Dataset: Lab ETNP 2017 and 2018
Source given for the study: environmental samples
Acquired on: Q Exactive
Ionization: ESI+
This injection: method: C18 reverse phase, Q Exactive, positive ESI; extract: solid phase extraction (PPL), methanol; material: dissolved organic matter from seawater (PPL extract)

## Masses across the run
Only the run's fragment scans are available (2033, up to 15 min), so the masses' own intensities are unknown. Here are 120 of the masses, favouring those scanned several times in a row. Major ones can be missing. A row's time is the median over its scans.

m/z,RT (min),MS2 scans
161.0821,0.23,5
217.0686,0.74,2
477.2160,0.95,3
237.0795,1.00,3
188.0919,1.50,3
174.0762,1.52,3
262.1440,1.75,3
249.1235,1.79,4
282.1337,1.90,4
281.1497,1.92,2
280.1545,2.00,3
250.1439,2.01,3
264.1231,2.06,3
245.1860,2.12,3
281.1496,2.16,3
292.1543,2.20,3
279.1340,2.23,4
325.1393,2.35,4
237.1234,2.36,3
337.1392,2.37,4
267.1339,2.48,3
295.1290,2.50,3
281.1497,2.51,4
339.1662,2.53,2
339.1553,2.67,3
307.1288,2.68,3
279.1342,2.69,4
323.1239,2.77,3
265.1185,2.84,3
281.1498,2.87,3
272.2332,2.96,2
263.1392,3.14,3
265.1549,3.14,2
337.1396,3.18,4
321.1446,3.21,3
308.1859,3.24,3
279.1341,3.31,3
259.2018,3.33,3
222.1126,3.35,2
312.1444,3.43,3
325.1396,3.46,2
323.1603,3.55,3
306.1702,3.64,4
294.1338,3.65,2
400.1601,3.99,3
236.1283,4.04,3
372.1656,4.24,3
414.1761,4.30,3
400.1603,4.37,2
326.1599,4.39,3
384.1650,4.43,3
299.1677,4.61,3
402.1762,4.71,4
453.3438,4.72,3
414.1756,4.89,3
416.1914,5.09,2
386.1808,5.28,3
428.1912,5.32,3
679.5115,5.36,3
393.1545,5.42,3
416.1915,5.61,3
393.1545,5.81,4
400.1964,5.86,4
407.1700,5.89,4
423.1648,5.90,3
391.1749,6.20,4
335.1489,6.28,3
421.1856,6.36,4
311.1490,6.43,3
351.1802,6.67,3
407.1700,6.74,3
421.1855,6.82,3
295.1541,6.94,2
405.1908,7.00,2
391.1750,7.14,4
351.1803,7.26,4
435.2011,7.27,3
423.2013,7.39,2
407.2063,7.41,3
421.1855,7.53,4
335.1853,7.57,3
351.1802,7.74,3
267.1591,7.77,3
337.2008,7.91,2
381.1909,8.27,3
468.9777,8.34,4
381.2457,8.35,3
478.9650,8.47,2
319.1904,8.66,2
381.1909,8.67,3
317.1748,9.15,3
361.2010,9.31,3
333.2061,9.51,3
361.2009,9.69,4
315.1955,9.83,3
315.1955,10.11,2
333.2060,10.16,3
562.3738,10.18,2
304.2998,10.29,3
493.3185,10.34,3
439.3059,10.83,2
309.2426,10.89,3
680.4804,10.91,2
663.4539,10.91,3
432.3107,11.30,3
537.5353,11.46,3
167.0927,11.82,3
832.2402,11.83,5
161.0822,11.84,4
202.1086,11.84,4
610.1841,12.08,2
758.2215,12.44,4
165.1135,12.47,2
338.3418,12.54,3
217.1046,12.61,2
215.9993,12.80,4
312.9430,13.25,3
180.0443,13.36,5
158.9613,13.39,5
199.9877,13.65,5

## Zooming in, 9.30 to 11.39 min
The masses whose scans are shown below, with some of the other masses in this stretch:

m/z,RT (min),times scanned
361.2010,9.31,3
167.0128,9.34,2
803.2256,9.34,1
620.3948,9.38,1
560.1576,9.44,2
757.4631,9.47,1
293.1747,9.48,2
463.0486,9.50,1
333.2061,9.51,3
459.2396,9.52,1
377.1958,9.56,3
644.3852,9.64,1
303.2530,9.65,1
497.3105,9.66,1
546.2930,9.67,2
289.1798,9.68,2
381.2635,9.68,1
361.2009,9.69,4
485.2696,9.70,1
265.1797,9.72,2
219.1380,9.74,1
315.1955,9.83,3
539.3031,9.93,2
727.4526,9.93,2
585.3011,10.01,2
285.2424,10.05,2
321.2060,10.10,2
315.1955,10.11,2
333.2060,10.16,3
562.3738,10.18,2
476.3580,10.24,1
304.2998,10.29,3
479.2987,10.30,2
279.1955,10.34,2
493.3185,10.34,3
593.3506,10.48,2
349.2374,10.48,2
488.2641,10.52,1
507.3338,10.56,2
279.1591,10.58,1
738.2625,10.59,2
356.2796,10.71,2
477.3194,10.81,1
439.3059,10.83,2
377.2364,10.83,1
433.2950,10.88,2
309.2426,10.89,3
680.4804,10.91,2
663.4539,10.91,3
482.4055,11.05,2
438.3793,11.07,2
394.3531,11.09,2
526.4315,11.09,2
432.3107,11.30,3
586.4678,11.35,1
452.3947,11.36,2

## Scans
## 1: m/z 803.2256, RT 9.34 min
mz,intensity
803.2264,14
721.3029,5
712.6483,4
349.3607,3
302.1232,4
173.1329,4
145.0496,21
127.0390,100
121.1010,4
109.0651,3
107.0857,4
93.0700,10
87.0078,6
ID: By mass alone: 145.0496 C6H9O4+, 127.0390 C6H7O3+, 93.0700 C7H9+, 87.0078 C3H3O3+.

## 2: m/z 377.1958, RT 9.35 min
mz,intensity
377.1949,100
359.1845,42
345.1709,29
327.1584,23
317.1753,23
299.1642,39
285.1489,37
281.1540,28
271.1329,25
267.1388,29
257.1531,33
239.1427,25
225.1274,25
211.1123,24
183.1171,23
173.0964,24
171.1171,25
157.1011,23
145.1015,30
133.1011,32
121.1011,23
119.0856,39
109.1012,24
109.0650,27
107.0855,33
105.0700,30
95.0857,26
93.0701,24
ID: Likely formula C21H28O6 ([M+H]+, ion C21H29O6+).
Assigned peaks:
93.0701 = C7H9+
95.0857 = C7H11+
105.0700 = C8H9+
107.0855 = C8H11+
109.0650 = C7H9O+
109.1012 = C8H13+
119.0856 = C9H11+
121.1011 = C9H13+
133.1011 = C10H13+
145.1015 = C11H13+
157.1011 = C12H13+
171.1171 = C13H15+
173.0964 = C12H13O+
183.1171 = C14H15+
211.1123 = C15H15O+
225.1274 = C16H17O+
239.1427 = C17H19O+
257.1531 = C17H21O2+
267.1388 = C18H19O2+
271.1329 = C17H19O3+
281.1540 = C19H21O2+
285.1489 = C18H21O3+ (C3H8O3 lost)
299.1642 = C19H23O3+ (C2H6O3 lost)
317.1753 = C19H25O4+ (C2H4O2 lost)
327.1584 = C20H23O4+
345.1709 = C20H25O5+ (CH4O lost)
377.1949 = precursor
Ranked candidates for C21H28O6 [M+H]+:
picrasin B, COC1=C(C)C2CC(=O)OC3CC4C(C)CC(O)C(=O)C4(C)C(C1=O)C32C (13%)
not listed (87%)

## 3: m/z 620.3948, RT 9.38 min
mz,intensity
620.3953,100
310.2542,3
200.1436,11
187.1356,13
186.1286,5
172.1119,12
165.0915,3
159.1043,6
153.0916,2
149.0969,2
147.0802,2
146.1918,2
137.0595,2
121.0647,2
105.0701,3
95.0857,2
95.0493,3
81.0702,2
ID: By mass alone: 172.1119 C12H14N+, 165.0915 C10H13O2+, 147.0802 C10H11O+, 121.0647 C8H9O+, 105.0701 C8H9+, 95.0857 C7H11+, 95.0493 C6H7O+, 81.0702 C6H9+.

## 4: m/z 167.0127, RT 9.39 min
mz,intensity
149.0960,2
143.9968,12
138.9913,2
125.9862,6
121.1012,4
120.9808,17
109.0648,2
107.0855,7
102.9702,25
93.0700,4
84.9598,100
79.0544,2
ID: Reads as inorganic or metal-containing ion.

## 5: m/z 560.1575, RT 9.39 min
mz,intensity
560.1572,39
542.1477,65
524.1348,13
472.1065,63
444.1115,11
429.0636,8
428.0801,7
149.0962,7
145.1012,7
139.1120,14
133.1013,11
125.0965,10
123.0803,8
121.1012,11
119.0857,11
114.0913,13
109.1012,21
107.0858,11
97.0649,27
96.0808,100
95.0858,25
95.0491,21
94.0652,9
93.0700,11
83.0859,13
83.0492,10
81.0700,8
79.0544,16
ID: Candidate ion formulas, none certain: C18H30N3O17+ 0.18. Losses from the precursor: H2O to 542.1477. By mass alone: 149.0962 C10H13O+, 145.1012 C11H13+, 139.1120 C9H15O+, 133.1013 C10H13+, 125.0965 C8H13O+, 123.0803 C8H11O+, 121.1012 C9H13+, 119.0857 C9H11+, 114.0913 C6H12NO+, 109.1012 C8H13+, 107.0858 C8H11+, 97.0649 C6H9O+, 96.0808 C6H10N+, 95.0858 C7H11+, 95.0491 C6H7O+, 94.0652 C6H8N+, 93.0700 C7H9+, 83.0859 C6H11+, 83.0492 C5H7O+, 81.0700 C6H9+, 79.0544 C6H7+.

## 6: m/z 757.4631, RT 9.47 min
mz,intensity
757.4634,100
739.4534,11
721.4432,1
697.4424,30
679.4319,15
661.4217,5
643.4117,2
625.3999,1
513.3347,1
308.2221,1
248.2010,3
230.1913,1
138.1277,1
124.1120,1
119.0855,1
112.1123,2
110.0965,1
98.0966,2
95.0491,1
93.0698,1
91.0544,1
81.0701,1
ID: Likely formula C42H64N2O10 ([M+H]+, ion C42H65N2O10+).
Assigned peaks:
98.0966 = C6H12N+
112.1123 = C7H14N+
248.2010 = C16H26NO+
643.4117 = C40H55N2O5+
661.4217 = C40H57N2O6+
679.4319 = C40H59N2O7+ (C2H6O3 lost)
697.4424 = C40H61N2O8+ (C2H4O2 lost)
721.4432 = C42H61N2O8+ (2 H2O lost)
739.4534 = C42H63N2O9+ (H2O lost)
757.4634 = precursor
Ranked candidates for C42H64N2O10 [M+H]+:
CNCCNCC1(O)C2OC(=O)C=C2C2C(CC3(O)C2(C)CCC2C3(O)CC3CC(C(C)C4CCCC4)CCC4C(O)CCC2(C=O)C34OC(C)=O)C1O (in silico) (5%)
CNCCNCC1(O)C2OC(=O)C=C2C2C(CC3(OC(C)=O)C2(C)CCC2C3(O)CC3CC(C(C)C4CCCC4)CCC4C(O)CCC2(C=O)C34O)C1O (in silico) (3%)
CNCCNCC1(O)C2OC(=O)C=C2C2C(CC3(O)C2(C)CCC2C3(O)CC3CC(C(C)C4CCCC4)CCC4C(OC(C)=O)CCC2(C=O)C34O)C1O (in silico) (3%)
not listed (89%)

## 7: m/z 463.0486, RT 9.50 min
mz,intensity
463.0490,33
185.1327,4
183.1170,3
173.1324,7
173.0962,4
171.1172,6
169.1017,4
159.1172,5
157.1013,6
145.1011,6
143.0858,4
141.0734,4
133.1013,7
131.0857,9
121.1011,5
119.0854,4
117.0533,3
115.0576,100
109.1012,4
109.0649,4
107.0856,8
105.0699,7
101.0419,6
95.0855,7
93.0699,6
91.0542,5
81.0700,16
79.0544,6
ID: Candidate ion formulas, none certain: C24H15O8S+ 0.71. The first would be C24H14O8S as [M+H]+. By mass alone: 171.1172 C13H15+, 159.1172 C12H15+, 157.1013 C12H13+, 145.1011 C11H13+, 133.1013 C10H13+, 131.0857 C10H11+, 107.0856 C8H11+, 105.0699 C8H9+, 95.0855 C7H11+, 93.0699 C7H9+, 91.0542 C7H7+, 81.0700 C6H9+, 79.0544 C6H7+.

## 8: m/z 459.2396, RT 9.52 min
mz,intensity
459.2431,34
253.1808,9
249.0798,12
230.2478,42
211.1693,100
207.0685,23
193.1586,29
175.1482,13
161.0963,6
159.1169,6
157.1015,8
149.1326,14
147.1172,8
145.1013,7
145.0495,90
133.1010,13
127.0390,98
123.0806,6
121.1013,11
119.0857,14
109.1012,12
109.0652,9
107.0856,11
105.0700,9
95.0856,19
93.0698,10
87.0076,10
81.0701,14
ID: Best ion formula, uncertain: C26H35O7+. This scan alone may not settle the call.
Assigned peaks:
81.0701 = C6H9+
87.0076 = C3H3O3+
93.0698 = C7H9+
95.0856 = C7H11+
105.0700 = C8H9+
107.0856 = C8H11+
109.0652 = C7H9O+
109.1012 = C8H13+
119.0857 = C9H11+
121.1013 = C9H13+
123.0806 = C8H11O+
127.0390 = C6H7O3+
133.1010 = C10H13+
145.0495 = C6H9O4+
145.1013 = C11H13+
147.1172 = C11H15+
149.1326 = C11H17+
157.1015 = C12H13+
159.1169 = C12H15+
161.0963 = C11H13O+
175.1482 = C13H19+
193.1586 = C13H21O+
211.1693 = C13H23O2+
253.1808 = C15H25O3+
459.2431 = precursor

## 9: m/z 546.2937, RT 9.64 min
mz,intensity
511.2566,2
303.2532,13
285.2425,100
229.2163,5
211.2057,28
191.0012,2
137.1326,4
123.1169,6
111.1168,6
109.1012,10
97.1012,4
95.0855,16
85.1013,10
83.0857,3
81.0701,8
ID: A weak lead: SQMG 14:0, C23H44O11S, [M+NH4]+.
Assigned peaks:
81.0701 = C6H9+
85.1013 = C6H13+
95.0855 = C7H11+
97.1012 = C7H13+
109.1012 = C8H13+
111.1168 = C8H15+
123.1169 = C9H15+
211.2057 = C14H27O+
229.2163 = C14H29O2+
285.2425 = C17H33O3+
303.2532 = C17H35O4+

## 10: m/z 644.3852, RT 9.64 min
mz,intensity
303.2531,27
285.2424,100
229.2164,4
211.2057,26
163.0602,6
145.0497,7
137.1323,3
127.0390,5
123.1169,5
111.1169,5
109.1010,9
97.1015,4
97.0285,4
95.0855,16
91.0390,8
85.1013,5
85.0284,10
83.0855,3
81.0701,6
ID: Best ion formula, uncertain: C29H58NO14+.
Assigned peaks:
81.0701 = C6H9+
85.0284 = C4H5O2+
85.1013 = C6H13+
91.0390 = C3H7O3+
95.0855 = C7H11+
109.1010 = C8H13+
111.1169 = C8H15+
123.1169 = C9H15+
127.0390 = C6H7O3+
145.0497 = C6H9O4+
163.0602 = C6H11O5+
211.2057 = C14H27O+
285.2424 = C17H33O3+
303.2531 = C17H35O4+

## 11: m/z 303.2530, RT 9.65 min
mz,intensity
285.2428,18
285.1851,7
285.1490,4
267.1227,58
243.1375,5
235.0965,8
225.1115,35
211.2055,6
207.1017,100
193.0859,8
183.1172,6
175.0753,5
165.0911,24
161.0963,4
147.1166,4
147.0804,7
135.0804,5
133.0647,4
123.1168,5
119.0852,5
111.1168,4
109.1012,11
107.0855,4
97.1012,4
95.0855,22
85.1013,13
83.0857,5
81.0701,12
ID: Likely formula C17H34O4 ([M+H]+, ion C17H35O4+). Some main peaks are unassigned, so the spectrum may be mixed.

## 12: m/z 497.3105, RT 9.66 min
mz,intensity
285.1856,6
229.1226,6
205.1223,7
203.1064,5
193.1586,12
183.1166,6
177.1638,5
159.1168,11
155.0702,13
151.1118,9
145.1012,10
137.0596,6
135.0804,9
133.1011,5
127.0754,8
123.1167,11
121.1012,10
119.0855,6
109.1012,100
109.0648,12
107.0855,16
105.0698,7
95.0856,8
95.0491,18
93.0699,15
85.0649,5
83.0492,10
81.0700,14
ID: Likely formula C27H44O8 ([M+H]+, ion C27H45O8+).
Assigned peaks:
81.0700 = C6H9+
83.0492 = C5H7O+
85.0649 = C5H9O+
93.0699 = C7H9+
95.0491 = C6H7O+
95.0856 = C7H11+
105.0698 = C8H9+
107.0855 = C8H11+
109.0648 = C7H9O+
109.1012 = C8H13+
119.0855 = C9H11+
121.1012 = C9H13+
123.1167 = C9H15+
127.0754 = C7H11O2+
133.1011 = C10H13+
135.0804 = C9H11O+
137.0596 = C8H9O2+
145.1012 = C11H13+
151.1118 = C10H15O+
155.0702 = C8H11O3+
159.1168 = C12H15+
177.1638 = C13H21+
183.1166 = C14H15+
193.1586 = C13H21O+
203.1064 = C13H15O2+
205.1223 = C13H17O2+
229.1226 = C15H17O2+

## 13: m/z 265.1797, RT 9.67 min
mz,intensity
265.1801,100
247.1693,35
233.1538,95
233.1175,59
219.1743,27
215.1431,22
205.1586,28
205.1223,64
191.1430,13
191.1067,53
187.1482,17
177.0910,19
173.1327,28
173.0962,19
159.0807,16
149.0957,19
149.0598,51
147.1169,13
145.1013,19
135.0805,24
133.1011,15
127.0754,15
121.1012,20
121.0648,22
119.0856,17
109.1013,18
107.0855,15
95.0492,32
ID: Likely formula C16H24O3 ([M+H]+, ion C16H25O3+).
Assigned peaks:
95.0492 = C6H7O+
107.0855 = C8H11+
109.1013 = C8H13+
119.0856 = C9H11+
121.0648 = C8H9O+
121.1012 = C9H13+
127.0754 = C7H11O2+
133.1011 = C10H13+
135.0805 = C9H11O+
145.1013 = C11H13+
147.1169 = C11H15+
149.0598 = C9H9O2+
149.0957 = C10H13O+
173.1327 = C13H17+ (C3H8O3 lost)
177.0910 = C11H13O2+ (C5H12O lost)
187.1482 = C14H19+ (C2H6O3 lost)
191.1067 = C12H15O2+ (C4H10O lost)
191.1430 = C13H19O+ (C3H6O2 lost)
205.1223 = C13H17O2+ (C3H8O lost)
205.1586 = C14H21O+ (C2H4O2 lost)
215.1431 = C15H19O+
219.1743 = C15H23O+ (CH2O2 lost)
233.1538 = C15H21O2+ (CH4O lost)
247.1693 = C16H23O2+ (H2O lost)
265.1801 = precursor

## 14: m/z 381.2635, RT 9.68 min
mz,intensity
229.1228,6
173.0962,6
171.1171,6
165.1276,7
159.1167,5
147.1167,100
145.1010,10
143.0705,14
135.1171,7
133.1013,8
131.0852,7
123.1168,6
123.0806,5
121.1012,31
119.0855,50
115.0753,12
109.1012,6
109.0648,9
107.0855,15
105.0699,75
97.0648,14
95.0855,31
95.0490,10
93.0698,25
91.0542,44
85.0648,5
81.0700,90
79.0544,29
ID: Level 3: related to the [M+H]+ ion of 4-acetyloxy-8-(3-oxo-2-pent-2-enylcyclopenten-1-yl)octanoic acid, CCC=CCC1=C(CCCCC(CCC(=O)O)OC(C)=O)CCC1=O, with +C2H6 (+30.0470 Da). Ion C22H37O5+, neutral C22H36O5. Treat the relationship as a lead only.
Assigned peaks:
79.0544 = C6H7+
81.0700 = C6H9+
85.0648 = C5H9O+
91.0542 = C7H7+
93.0698 = C7H9+
95.0490 = C6H7O+
95.0855 = C7H11+
97.0648 = C6H9O+
105.0699 = C8H9+
107.0855 = C8H11+
109.0648 = C7H9O+
109.1012 = C8H13+
119.0855 = C9H11+
121.1012 = C9H13+
123.0806 = C8H11O+
123.1168 = C9H15+
131.0852 = C10H11+
133.1013 = C10H13+
135.1171 = C10H15+
145.1010 = C11H13+
147.1167 = C11H15+
159.1167 = C12H15+
165.1276 = C11H17O+
171.1171 = C13H15+

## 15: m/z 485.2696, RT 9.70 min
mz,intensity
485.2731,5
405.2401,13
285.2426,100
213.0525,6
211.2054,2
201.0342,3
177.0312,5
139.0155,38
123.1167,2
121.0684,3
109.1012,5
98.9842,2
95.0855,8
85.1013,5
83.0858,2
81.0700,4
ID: By mass alone: 109.1012 C8H13+, 95.0855 C7H11+.

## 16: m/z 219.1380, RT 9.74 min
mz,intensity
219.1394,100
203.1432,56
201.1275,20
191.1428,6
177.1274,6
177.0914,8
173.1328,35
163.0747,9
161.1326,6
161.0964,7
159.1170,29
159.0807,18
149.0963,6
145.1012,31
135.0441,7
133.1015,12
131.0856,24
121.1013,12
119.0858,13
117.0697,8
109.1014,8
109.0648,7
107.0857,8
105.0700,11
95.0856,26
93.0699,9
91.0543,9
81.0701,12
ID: Ion formula C14H19O2+; adduct and structure open.
Assigned peaks:
81.0701 = C6H9+
91.0543 = C7H7+
93.0699 = C7H9+
95.0856 = C7H11+
105.0700 = C8H9+
107.0857 = C8H11+
109.0648 = C7H9O+
109.1014 = C8H13+
117.0697 = C9H9+
119.0858 = C9H11+
121.1013 = C9H13+ (C5H6O2 lost)
131.0856 = C10H11+ (C4H8O2 lost)
133.1015 = C10H13+ (C4H6O2 lost)
135.0441 = C8H7O2+ (C6H12 lost)
145.1012 = C11H13+ (C3H6O2 lost)
149.0963 = C10H13O+ (C4H6O lost)
159.0807 = C11H11O+ (C3H8O lost)
159.1170 = C12H15+ (C2H4O2 lost)
161.0964 = C11H13O+ (C3H6O lost)
161.1326 = C12H17+ (C2H2O2 lost)
163.0747 = C10H11O2+ (C4H8 lost)
173.1328 = C13H17+ (CH2O2 lost)
177.0914 = C11H13O2+ (C3H6 lost)
177.1274 = C12H17O+ (C2H2O lost)
191.1428 = C13H19O+ (CO lost)
201.1275 = C14H17O+ (H2O lost)
219.1394 = precursor

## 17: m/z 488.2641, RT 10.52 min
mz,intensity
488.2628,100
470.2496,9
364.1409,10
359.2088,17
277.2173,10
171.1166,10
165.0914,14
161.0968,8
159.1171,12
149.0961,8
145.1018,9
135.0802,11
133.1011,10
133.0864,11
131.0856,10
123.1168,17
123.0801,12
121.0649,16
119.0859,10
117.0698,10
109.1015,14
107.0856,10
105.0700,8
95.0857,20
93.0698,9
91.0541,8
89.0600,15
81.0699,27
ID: Best ion formula, uncertain: C27H38NO7+. This scan alone may not settle the call.
Assigned peaks:
81.0699 = C6H9+
91.0541 = C7H7+
93.0698 = C7H9+
95.0857 = C7H11+
105.0700 = C8H9+
107.0856 = C8H11+
109.1015 = C8H13+
117.0698 = C9H9+
119.0859 = C9H11+
121.0649 = C8H9O+
123.0801 = C8H11O+
123.1168 = C9H15+
131.0856 = C10H11+
133.1011 = C10H13+
135.0802 = C9H11O+
145.1018 = C11H13+
149.0961 = C10H13O+
159.1171 = C12H15+
161.0968 = C11H13O+
165.0914 = C10H13O2+
171.1166 = C13H15+
277.2173 = C18H29O2+
359.2088 = C21H29NO4+•
488.2628 = precursor

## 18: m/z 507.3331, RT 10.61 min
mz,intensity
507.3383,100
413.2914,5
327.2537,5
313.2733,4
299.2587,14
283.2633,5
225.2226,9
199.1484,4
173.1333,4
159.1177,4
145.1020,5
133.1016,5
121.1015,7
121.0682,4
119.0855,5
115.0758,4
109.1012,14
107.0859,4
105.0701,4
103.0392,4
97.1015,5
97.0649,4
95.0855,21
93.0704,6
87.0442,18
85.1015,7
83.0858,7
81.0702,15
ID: Candidate ion formulas, none certain: C30H43N4O3+ 0.19; C29H47O7+ 0.13. By mass alone: 133.1016 C10H13+, 121.1015 C9H13+, 119.0855 C9H11+, 115.0758 C6H11O2+, 109.1012 C8H13+, 107.0859 C8H11+, 105.0701 C8H9+, 103.0392 C4H7O3+, 97.1015 C7H13+, 97.0649 C6H9O+, 95.0855 C7H11+, 93.0704 C7H9+, 87.0442 C4H7O2+, 85.1015 C6H13+, 83.0858 C6H11+, 81.0702 C6H9+.

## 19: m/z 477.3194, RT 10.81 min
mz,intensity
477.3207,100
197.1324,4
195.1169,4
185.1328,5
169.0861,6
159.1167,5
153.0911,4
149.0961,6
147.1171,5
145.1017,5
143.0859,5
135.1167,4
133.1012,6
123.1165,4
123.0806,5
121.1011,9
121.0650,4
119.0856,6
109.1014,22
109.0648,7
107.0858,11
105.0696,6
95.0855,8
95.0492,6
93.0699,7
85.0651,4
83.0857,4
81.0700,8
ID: Best ion formula, uncertain: C20H49N2O8S+. Another ion of the same compound would help confirm this.
Assigned peaks:
81.0700 = C6H9+
83.0857 = C6H11+
85.0651 = C5H9O+
93.0699 = C7H9+
95.0492 = C6H7O+
95.0855 = C7H11+
105.0696 = C8H9+
107.0858 = C8H11+
109.0648 = C7H9O+
109.1014 = C8H13+
119.0856 = C9H11+
121.0650 = C8H9O+
121.1011 = C9H13+
123.0806 = C8H11O+
123.1165 = C9H15+
133.1012 = C10H13+
135.1167 = C10H15+
143.0859 = C11H11+
145.1017 = C11H13+
147.1171 = C11H15+
149.0961 = C10H13O+
153.0911 = C9H13O2+
159.1167 = C12H15+
169.0861 = C9H13O3+
185.1328 = C14H17+
197.1324 = C15H17+
477.3207 = precursor

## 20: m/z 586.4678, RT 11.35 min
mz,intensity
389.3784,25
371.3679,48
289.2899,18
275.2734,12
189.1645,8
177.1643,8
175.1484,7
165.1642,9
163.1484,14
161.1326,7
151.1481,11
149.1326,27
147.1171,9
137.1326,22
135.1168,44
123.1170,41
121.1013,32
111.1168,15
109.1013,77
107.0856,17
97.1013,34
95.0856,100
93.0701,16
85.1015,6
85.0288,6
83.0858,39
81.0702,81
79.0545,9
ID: Best ion formula, uncertain: C33H64NO7+.
Assigned peaks:
79.0545 = C6H7+
81.0702 = C6H9+
83.0858 = C6H11+
85.0288 = C4H5O2+
85.1015 = C6H13+
93.0701 = C7H9+
95.0856 = C7H11+
97.1013 = C7H13+
107.0856 = C8H11+
109.1013 = C8H13+
111.1168 = C8H15+
121.1013 = C9H13+
123.1170 = C9H15+
135.1168 = C10H15+
137.1326 = C10H17+
147.1171 = C11H15+
149.1326 = C11H17+
151.1481 = C11H19+
161.1326 = C12H17+
163.1484 = C12H19+
165.1642 = C12H21+
175.1484 = C13H19+
177.1643 = C13H21+
189.1645 = C14H21+
275.2734 = C20H35+
289.2899 = C21H37+
389.3784 = C27H49O+

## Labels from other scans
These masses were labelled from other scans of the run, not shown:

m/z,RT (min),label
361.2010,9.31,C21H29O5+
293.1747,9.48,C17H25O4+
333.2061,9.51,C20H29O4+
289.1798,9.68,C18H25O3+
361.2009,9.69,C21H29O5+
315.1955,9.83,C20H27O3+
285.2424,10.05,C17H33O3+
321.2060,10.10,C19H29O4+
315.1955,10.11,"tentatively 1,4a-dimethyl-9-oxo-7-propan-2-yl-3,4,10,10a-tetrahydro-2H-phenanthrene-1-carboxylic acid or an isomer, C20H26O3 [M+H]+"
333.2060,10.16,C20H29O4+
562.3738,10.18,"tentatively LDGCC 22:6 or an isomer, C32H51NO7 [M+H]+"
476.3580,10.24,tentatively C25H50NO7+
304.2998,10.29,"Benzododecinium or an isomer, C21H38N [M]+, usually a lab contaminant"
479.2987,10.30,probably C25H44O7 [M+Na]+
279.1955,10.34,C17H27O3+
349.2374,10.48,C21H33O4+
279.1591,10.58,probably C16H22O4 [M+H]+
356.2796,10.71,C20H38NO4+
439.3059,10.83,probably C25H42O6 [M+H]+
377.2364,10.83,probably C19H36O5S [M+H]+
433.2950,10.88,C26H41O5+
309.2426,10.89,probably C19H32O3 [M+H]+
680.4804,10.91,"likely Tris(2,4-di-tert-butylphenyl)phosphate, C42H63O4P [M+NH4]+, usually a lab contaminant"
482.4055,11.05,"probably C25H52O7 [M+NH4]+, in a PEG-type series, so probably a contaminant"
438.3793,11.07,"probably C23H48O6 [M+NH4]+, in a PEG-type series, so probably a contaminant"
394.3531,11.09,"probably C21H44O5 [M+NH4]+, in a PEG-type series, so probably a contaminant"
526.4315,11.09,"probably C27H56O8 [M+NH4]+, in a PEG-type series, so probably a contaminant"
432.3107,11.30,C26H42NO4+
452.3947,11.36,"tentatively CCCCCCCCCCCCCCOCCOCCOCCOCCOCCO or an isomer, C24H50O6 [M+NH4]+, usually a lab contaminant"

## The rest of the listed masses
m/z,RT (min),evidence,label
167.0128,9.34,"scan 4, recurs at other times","probably an inorganic or metal-containing ion (perhaps background, or a peak's tail)"
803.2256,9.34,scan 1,unlabelled
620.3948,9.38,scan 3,unlabelled
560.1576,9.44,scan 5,unlabelled
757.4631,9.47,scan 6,probably C42H64N2O10 [M+H]+
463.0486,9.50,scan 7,unlabelled
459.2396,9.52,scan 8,tentatively C26H35O7+
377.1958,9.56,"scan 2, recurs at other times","probably C21H28O6 [M+H]+ (perhaps background, or a peak's tail)"
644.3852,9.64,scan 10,tentatively C29H58NO14+
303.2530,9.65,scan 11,probably C17H34O4 [M+H]+ (the spectrum may be mixed)
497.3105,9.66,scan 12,probably C27H44O8 [M+H]+
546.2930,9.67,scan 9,"tentatively SQMG 14:0, C23H44O11S [M+NH4]+"
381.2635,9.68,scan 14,probably C22H36O5 [M+H]+
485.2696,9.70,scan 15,unlabelled
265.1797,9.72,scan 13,probably C16H24O3 [M+H]+
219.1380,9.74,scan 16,C14H19O2+
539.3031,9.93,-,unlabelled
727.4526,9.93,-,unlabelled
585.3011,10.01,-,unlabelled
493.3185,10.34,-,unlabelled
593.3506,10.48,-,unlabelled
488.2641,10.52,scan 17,tentatively C27H38NO7+
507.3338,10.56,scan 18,unlabelled
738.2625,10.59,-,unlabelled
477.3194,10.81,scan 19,tentatively C20H49N2O8S+
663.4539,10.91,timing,"probably [M+H]+ of the molecule that gives 680.4804 (likely Tris(2,4-di-tert-butylphenyl)phosphate), usually a lab contaminant"
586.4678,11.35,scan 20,tentatively C33H64NO7+

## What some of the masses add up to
- At 10.91 min, 2 masses probably come from one molecule, likely Tris(2,4-di-tert-butylphenyl)phosphate (C42H63O4P), usually a lab contaminant: 680.4804 [M+NH4]+ and 663.4539 [M+H]+.